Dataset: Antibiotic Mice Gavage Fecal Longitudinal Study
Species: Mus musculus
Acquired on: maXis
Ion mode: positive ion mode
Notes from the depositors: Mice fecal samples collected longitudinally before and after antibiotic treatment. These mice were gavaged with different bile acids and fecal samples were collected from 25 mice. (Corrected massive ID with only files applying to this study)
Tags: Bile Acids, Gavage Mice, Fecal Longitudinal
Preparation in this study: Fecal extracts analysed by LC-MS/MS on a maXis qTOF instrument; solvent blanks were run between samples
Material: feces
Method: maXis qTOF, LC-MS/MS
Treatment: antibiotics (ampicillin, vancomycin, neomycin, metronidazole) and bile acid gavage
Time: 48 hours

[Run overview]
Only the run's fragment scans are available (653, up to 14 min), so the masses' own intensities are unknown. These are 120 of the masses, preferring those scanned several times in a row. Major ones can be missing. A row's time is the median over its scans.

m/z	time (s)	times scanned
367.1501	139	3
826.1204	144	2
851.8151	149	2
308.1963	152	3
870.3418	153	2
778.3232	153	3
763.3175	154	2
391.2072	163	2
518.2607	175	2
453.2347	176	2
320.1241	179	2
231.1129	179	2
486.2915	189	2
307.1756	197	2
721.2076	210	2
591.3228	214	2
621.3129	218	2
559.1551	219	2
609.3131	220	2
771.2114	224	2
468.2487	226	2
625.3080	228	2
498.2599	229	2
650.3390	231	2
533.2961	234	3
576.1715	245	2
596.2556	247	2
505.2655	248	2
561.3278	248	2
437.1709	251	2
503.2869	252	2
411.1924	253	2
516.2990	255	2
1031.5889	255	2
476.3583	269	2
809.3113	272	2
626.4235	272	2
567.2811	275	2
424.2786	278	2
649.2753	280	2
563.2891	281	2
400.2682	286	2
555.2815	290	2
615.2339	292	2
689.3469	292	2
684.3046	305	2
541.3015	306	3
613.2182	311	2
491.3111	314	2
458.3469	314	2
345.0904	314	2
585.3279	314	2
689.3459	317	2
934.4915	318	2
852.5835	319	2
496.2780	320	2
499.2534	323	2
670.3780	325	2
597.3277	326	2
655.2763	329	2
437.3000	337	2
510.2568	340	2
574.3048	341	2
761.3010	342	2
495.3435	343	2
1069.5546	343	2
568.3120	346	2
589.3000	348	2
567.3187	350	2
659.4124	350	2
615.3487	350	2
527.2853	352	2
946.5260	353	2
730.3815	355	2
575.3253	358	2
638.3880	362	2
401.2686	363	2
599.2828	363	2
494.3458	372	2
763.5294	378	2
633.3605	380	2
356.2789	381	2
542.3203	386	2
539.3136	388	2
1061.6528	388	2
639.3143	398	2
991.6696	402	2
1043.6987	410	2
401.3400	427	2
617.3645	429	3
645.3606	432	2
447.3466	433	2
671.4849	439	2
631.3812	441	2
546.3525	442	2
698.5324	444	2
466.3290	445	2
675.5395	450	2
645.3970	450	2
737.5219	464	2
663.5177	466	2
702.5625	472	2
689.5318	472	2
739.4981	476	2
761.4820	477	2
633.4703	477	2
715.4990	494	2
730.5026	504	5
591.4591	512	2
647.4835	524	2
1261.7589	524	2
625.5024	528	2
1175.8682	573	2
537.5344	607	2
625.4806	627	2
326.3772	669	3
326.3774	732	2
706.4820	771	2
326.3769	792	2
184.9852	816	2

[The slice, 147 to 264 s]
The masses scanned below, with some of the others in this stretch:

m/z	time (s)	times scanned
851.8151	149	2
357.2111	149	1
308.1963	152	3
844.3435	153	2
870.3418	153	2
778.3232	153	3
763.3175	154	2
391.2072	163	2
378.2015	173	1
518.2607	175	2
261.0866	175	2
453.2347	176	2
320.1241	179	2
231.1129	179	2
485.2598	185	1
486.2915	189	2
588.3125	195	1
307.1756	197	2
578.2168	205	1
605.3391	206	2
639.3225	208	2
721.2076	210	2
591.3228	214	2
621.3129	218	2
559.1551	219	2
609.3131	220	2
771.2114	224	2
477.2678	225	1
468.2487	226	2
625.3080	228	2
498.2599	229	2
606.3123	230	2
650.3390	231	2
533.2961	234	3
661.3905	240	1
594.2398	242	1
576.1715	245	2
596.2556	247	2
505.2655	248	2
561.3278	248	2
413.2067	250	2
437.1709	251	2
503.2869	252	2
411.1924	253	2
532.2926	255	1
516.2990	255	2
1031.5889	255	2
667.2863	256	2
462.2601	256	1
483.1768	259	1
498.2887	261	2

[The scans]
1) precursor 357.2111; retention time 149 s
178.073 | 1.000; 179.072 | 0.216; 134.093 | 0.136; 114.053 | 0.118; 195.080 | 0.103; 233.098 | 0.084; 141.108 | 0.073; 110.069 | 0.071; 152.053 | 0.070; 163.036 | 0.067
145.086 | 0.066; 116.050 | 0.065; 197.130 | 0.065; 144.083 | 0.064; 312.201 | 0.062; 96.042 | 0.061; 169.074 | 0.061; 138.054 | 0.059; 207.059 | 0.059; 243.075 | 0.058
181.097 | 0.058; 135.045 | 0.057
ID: Low-mass fragments fit 145.086 C7H13O3+, 116.050 C8H6N+.

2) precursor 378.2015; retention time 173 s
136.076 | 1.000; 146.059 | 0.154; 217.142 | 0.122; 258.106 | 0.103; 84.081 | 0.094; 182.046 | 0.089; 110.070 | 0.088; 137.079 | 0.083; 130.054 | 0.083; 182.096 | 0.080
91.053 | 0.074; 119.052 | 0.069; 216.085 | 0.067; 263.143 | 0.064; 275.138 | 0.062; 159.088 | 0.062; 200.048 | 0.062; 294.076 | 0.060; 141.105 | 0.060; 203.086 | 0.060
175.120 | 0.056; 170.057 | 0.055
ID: Tentative composition C19H28N3O5+. Confidence 0.57.
Peak formulas, by exact mass: 84.081 C5H10N+; 136.076 C8H10NO+; 182.096 C13H12N+; 203.086 C16H11+; 275.138 C15H19N2O3+

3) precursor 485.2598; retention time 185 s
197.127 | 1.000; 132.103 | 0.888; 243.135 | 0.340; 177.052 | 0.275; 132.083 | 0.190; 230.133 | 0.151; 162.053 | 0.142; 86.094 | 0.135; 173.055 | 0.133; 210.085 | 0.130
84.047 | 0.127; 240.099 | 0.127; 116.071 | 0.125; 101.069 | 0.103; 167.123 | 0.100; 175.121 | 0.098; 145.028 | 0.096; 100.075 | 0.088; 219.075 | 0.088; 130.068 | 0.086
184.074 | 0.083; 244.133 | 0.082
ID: Tentative composition C22H37N4O8+.

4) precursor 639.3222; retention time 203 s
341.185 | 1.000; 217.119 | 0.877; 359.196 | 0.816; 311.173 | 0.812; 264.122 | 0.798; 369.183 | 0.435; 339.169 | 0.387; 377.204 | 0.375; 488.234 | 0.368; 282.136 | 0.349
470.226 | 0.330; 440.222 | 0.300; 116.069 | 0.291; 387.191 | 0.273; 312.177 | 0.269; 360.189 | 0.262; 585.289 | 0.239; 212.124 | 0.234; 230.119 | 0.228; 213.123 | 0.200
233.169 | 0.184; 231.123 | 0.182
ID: C30H47N4O11+; most likely C30H46N4O11 as [M+H]+. No structure assigned. Confidence 0.90.
Peak formulas, by exact mass: 212.124 C6H18N3O5+; 213.123 C10H17N2O3+; 217.119 C9H17N2O4+; 264.122 C14H18NO4+; 282.136 C17H18N2O2+•; 311.173 C16H25NO5+•; 339.169 C20H23N2O3+; 341.185 C20H25N2O3+; 359.196 C20H27N2O4+; 360.189 C16H28N2O7+•; 387.191 C21H27N2O5+; 440.222 C17H34N3O10+; 470.226 C22H34N2O9+•
Structure candidates for C30H46N4O11 [M+H]+, most likely first: 0.12 CC(C)CC(NC(=O)C(Cc1ccccc1)NCC(=O)C(O)C(O)C(O)CO)C(=O)NC(C(=O)N1CCCC1C(=O)O)C(C)O (in silico); 0.88 something else

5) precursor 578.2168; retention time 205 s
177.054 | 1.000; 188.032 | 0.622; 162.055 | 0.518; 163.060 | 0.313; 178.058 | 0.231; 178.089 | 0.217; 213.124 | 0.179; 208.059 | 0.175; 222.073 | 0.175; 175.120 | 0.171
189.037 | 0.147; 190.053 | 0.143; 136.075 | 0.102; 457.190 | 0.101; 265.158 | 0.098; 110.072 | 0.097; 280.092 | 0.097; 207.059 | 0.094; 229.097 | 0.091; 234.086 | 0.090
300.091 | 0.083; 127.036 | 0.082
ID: Low-mass fragments fit 163.060 C6H11O5+. Often a marker: 163.060 (hexose oxonium); isomers are possible.

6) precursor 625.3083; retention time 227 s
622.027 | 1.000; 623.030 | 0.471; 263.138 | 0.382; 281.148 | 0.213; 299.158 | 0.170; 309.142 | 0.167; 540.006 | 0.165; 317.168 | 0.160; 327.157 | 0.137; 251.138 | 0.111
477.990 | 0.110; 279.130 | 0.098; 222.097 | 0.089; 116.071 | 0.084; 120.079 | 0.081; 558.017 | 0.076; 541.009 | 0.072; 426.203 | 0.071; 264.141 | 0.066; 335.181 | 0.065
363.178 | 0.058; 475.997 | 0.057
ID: C29H45N4O11+; most likely C29H44N4O11 as [M+H]+. No structure assigned. Much of the strong signal is not assigned to this ion.

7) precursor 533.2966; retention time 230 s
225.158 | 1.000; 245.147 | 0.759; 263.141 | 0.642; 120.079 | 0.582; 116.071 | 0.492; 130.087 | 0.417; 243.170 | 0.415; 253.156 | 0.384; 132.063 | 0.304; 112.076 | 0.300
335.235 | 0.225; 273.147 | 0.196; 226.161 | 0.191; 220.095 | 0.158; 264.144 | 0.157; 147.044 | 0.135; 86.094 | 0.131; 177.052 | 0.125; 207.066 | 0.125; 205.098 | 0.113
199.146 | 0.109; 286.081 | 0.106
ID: C27H41N4O7+; most likely C27H40N4O7 as [M+H]+. No structure assigned. Confidence 0.71.
Peak formulas, by exact mass: 112.076 C6H10NO+; 116.071 C5H10NO2+; 130.087 C6H12NO2+; 147.044 C9H7O2+; 220.095 C10H12N4O2+•; 243.170 C12H23N2O3+; 253.156 C16H19N3+•; 263.141 C17H17N3+•; 273.147 C15H19N3O2+•; 286.081 C14H12N3O4+

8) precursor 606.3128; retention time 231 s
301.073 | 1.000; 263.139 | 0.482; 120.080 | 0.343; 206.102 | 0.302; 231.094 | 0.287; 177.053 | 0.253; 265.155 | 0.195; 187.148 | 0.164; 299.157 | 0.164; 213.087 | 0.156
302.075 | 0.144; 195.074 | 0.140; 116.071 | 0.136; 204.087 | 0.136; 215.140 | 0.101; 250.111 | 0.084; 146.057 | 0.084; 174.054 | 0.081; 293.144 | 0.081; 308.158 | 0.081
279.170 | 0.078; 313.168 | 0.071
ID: Tentative composition C29H44N5O9+. Confidence 0.55.
Peak formulas, by exact mass: 116.071 C5H10NO2+; 120.080 C8H10N+; 177.053 C8H7N3O2+•; 187.148 C14H19+; 204.087 C8H14NO5+; 206.102 C8H16NO5+; 213.087 C9H13N2O4+; 263.139 C14H19N2O3+; 265.155 C14H21N2O3+; 279.170 C15H23N2O3+

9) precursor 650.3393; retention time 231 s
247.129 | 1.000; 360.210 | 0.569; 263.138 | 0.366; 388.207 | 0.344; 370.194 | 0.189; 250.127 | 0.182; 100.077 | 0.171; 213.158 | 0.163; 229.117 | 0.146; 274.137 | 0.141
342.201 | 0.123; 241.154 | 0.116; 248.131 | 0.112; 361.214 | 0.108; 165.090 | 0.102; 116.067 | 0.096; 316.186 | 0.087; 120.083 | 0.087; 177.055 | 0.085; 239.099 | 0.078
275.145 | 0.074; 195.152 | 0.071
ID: C31H48N5O10+; most likely C31H47N5O10 as [M+H]+. No structure assigned. Confidence 0.79. Class: Carboxylic acids and derivatives.
Peak formulas, by exact mass: 165.090 C8H11N3O+•; 177.055 C10H9O3+; 229.117 C8H15N5O3+•; 239.099 C6H15N4O6+; 241.154 C12H21N2O3+; 247.129 C10H19N2O5+; 250.127 C10H20NO6+; 263.138 C14H19N2O3+; 316.186 C14H26N3O5+; 342.201 C16H28N3O5+; 360.210 C11H30N5O8+; 388.207 C17H30N3O7+

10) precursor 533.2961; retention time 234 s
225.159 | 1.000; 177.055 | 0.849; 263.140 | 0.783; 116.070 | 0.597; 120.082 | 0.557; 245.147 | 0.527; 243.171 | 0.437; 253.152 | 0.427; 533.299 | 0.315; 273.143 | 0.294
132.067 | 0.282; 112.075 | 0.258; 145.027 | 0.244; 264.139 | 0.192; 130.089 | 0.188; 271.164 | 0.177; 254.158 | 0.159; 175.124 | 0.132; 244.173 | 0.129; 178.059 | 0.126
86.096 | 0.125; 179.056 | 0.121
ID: C27H41N4O7+; most likely C27H40N4O7 as [M+H]+. No structure assigned. Confidence 0.70.
Peak formulas, by exact mass: 86.096 C5H12N+; 112.075 C6H10NO+; 116.070 C5H10NO2+; 132.067 C8H8N2+•; 175.124 C11H15N2+; 177.055 C10H9O3+; 179.056 C7H7N4O2+; 225.159 C12H21N2O2+; 243.171 C12H23N2O3+; 263.140 C14H19N2O3+; 533.299 C27H41N4O7+ precursor

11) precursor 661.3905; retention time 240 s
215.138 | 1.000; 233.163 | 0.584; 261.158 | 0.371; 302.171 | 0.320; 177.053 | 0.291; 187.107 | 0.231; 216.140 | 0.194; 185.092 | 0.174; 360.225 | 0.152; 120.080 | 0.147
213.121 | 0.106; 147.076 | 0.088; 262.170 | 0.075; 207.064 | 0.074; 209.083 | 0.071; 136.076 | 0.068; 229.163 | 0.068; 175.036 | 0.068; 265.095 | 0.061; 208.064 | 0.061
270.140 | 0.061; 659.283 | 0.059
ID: C33H53N6O8+; most likely C33H52N6O8 as [M+H]+. No structure assigned. Confidence 0.91.
Peak formulas, by exact mass: 136.076 C8H10NO+; 147.076 C5H11N2O3+; 177.053 C8H7N3O2+•; 185.092 C8H13N2O3+; 187.107 C8H15N2O3+; 209.083 C12H9N4+; 213.121 C8H15N5O2+•; 233.163 C12H19N5+•; 270.140 C7H20N5O6+; 302.171 C13H24N3O5+
Structure candidates for C33H52N6O8 [M+H]+, most likely first: 0.09 CC(C)CC(NC(=O)C(N)Cc1ccccc1)C(=O)NC(C(=O)NC(CO)C(=O)N1CCCC1C(=O)NC(C(=O)O)C(C)C)C(C)C (in silico); 0.05 CCC(C)C(NC(=O)C(N)Cc1ccccc1)C(=O)NC(C(=O)NC(CO)C(=O)N1CCCC1C(=O)NC(C(=O)O)C(C)C)C(C)C (in silico); 0.86 something else

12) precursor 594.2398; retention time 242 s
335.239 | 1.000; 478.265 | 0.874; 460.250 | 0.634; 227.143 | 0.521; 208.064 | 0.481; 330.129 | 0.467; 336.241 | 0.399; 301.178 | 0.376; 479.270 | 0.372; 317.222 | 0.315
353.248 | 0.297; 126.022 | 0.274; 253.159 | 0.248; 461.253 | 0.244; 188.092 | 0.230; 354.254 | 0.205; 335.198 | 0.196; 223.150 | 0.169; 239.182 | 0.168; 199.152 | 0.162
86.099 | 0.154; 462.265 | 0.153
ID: The ion is C26H44NO10S2+. Confidence 0.92.
Peak formulas, by exact mass: 126.022 C2H8NO3S+; 188.092 C8H14NO4+; 199.152 C12H23S+; 208.064 C7H14NO4S+; 227.143 C16H19O+; 239.182 C15H27S+; 253.159 C18H21O+; 330.129 C15H22O8+•; 335.239 C21H35OS+; 353.248 C24H33O2+; 354.254 C24H34O2+•; 460.250 C23H40O7S+•
Structure candidates for C26H43NO10S2 [M+H]+, most likely first: 0.10 CC(CCC(=O)NCCS(=O)(=O)O)C1CCC2C3C(=O)CC4CC(OS(=O)(=O)O)CCC4(C)C3CC(O)C12C (in silico); 0.03 CC(CCC(=O)NCCS(=O)(=O)O)C1CCC2C3C(OS(=O)(=O)O)CC4CC(=O)CCC4(C)C3CC(O)C12C (in silico); 0.87 something else

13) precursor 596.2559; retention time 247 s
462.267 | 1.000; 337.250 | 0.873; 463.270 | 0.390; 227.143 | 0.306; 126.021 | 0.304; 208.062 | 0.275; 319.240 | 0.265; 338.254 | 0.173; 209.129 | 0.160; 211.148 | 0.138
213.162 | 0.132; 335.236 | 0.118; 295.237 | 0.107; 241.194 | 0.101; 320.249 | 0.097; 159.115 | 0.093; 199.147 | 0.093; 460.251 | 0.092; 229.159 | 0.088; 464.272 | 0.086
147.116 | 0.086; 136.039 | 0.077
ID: The ion is C26H46NO10S2+. This ion alone may not settle the call.

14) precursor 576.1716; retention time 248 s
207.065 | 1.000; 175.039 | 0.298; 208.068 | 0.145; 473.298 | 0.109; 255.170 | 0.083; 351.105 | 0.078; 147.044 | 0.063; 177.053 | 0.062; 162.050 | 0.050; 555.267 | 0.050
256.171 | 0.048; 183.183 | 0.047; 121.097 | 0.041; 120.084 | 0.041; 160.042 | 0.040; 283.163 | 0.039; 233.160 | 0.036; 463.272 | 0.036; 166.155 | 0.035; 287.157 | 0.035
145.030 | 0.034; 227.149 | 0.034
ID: Tentative composition C27H30NO13+. A better scan would help confirm this. Confidence 0.84.
Peak formulas, by exact mass: 147.044 C9H7O2+; 175.039 C10H7O3+; 207.065 C11H11O4+

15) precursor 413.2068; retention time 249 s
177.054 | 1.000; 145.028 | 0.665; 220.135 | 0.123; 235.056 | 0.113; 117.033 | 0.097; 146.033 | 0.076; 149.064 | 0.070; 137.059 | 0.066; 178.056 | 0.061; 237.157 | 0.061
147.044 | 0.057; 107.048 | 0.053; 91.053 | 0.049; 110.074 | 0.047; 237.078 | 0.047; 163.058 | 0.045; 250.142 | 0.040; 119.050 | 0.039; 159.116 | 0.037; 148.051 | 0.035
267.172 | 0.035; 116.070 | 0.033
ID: C23H29N2O5+; most likely C23H28N2O5 as [M+H]+. No structure assigned. Confidence 0.83. Class: Cinnamic acids and derivatives.
Peak formulas, by exact mass: 91.053 C7H7+; 107.048 C7H7O+; 117.033 C8H5O+; 137.059 C8H9O2+; 145.028 C9H5O2+; 147.044 C9H7O2+; 177.054 C10H9O3+
Structure candidates for C23H28N2O5 [M+H]+, most likely first: 0.15 COc1cc(C=CC(=O)NCCCCNC(=O)CCc2ccc(O)cc2)ccc1O (in silico); 0.03 COc1cc(C=CC(=O)N(CCCCN)C(=O)CCc2ccc(O)cc2)ccc1O (in silico); 0.82 something else

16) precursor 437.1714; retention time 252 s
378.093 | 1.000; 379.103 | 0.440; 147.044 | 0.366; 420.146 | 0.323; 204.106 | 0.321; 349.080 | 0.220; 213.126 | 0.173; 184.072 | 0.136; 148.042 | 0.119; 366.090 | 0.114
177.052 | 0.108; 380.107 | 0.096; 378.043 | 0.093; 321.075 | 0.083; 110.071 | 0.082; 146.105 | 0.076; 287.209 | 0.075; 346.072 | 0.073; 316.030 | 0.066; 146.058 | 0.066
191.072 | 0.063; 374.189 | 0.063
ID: Mass differences fit NH3 to 420.146. Low-mass fragments fit 110.071 C5H8N3+.

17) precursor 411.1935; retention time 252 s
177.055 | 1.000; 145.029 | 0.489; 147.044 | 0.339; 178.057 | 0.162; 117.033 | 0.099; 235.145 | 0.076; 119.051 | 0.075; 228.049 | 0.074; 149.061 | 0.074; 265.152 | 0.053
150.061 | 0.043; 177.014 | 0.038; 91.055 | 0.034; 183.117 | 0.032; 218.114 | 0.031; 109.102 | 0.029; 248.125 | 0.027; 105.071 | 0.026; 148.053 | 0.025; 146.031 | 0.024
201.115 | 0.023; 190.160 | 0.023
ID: Likely COc1cc(C=CC(=O)NCCCCNC(=O)C=Cc2ccc(O)cc2)ccc1O (C23H26N2O5, [M+H]+). Confidence 0.70. Class: Cinnamic acids and derivatives.
Peak formulas, by exact mass: 117.033 C8H5O+; 145.029 C9H5O2+; 147.044 C9H7O2+ coumaroyl acylium; 177.055 C10H9O3+ feruloyl acylium
Structure candidates for C23H26N2O5 [M+H]+, most likely first: 0.70 COc1cc(C=CC(=O)NCCCCNC(=O)C=Cc2ccc(O)cc2)ccc1O; 0.04 Coumaroyl feruloylputrescine, COc1cc(C=CC(=O)N(CCCCN)C(=O)C=Cc2ccc(O)cc2)ccc1O; 0.26 something else

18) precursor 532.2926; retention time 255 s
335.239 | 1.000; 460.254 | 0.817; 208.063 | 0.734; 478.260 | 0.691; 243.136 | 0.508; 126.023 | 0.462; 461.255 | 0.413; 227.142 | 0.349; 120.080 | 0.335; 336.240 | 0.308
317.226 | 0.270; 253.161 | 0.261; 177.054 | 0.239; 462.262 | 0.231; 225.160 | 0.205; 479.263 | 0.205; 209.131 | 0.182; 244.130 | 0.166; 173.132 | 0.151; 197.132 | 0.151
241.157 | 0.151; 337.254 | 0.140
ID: C26H46NO8S+; most likely C26H45NO8S as [M+H]+. No structure assigned. Confidence 0.92. Class: Steroids and steroid derivatives.
Peak formulas, by exact mass: 120.080 C8H10N+; 173.132 C13H17+; 177.054 C10H9O3+; 197.132 C15H17+; 208.063 C7H14NO4S+; 209.131 C16H17+; 253.161 C15H25OS+; 317.226 C24H29+; 335.239 C21H35OS+; 337.254 C21H37OS+; 461.255 C23H41O7S+ (C3H5NO lost); 478.260 C26H40NO5S+ (3 H2O lost)
Structure candidates for C26H45NO8S [M+H]+, most likely first: 0.05 CC(CCC(=O)NCCS(=O)(=O)O)C1CCC2C3C(O)CC4C(O)C(O)CCC4(C)C3CC(O)C12C; 0.04 CC(CCC(=O)NCCS(=O)(=O)O)C1CCC2C3C(O)C(O)C4CC(O)CCC4(C)C3CC(O)C12C (in silico); 0.04 CC(CCC(=O)NCCS(=O)(=O)O)C1CCC2(O)C3C(O)CC4CC(O)CC(O)C4(C)C3CCC12C; 0.87 something else

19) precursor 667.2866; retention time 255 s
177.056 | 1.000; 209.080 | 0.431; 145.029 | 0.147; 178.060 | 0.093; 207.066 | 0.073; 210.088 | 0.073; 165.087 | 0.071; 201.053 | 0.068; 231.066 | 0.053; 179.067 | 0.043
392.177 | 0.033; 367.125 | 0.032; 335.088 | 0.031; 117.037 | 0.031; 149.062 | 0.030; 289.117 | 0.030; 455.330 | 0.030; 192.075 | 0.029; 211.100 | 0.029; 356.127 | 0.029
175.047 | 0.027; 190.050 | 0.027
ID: Tentative composition C35H43N2O11+.

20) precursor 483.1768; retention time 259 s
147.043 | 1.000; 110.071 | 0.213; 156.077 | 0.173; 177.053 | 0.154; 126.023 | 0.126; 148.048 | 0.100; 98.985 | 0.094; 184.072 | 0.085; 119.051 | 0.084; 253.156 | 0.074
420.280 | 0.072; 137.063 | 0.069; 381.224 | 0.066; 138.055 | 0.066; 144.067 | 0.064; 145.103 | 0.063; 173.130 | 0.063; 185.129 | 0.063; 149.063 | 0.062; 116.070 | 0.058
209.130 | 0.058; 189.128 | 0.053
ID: Low-mass fragments fit 156.077 C6H10N3O2+, 138.055 C7H8NO2+, 110.071 C5H8N3+. Often a marker: 110.071 (histidine immonium); isomers are possible.

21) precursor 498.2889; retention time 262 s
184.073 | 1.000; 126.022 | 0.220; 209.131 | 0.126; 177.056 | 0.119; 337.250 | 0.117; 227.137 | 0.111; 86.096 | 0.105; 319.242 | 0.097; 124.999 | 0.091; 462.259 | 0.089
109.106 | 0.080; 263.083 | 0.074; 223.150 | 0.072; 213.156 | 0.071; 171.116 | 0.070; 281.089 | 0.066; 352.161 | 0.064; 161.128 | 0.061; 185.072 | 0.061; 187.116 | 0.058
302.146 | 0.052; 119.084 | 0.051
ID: Low-mass fragments fit 161.128 C7H17N2O2+, 86.096 C5H12N+.

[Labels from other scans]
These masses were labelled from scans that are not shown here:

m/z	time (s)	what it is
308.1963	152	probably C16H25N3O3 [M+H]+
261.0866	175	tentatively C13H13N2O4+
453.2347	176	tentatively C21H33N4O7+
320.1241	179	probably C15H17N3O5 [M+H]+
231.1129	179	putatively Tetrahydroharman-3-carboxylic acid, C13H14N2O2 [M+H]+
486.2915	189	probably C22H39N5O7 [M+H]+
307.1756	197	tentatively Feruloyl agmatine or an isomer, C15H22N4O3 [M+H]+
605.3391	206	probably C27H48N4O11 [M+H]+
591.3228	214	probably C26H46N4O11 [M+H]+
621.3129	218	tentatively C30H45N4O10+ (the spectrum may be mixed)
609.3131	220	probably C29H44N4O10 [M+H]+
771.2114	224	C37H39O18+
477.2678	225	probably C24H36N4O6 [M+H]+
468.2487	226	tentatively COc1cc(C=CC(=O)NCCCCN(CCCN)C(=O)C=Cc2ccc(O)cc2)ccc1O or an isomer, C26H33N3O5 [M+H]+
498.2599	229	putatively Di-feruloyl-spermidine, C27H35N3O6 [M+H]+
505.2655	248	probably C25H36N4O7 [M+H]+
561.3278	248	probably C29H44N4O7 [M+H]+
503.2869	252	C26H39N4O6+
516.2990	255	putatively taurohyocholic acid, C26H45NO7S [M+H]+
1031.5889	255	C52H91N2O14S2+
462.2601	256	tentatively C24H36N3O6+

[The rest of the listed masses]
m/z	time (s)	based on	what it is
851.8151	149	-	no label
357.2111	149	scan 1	no label
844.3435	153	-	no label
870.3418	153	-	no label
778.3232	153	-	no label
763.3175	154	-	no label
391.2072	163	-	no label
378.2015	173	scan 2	tentatively C19H28N3O5+
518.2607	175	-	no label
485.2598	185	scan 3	tentatively C22H37N4O8+
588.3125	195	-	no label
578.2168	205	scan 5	no label
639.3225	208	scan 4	probably C30H46N4O11 [M+H]+
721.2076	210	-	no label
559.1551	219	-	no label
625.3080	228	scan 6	probably C29H44N4O11 [M+H]+ (the spectrum may be mixed)
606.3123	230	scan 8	tentatively C29H44N5O9+
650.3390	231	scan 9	probably C31H47N5O10 [M+H]+
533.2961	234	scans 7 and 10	probably C27H40N4O7 [M+H]+
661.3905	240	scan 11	probably C33H52N6O8 [M+H]+
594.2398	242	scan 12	C26H44NO10S2+
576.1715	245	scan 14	tentatively C27H30NO13+
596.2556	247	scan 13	probably C26H46NO10S2+
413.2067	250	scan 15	probably C23H28N2O5 [M+H]+
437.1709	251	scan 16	no label
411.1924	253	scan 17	likely COc1cc(C=CC(=O)NCCCCNC(=O)C=Cc2ccc(O)cc2)ccc1O, C23H26N2O5 [M+H]+
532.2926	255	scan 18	probably C26H45NO8S [M+H]+
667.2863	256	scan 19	tentatively C35H43N2O11+
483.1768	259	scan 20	no label
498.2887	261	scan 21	no label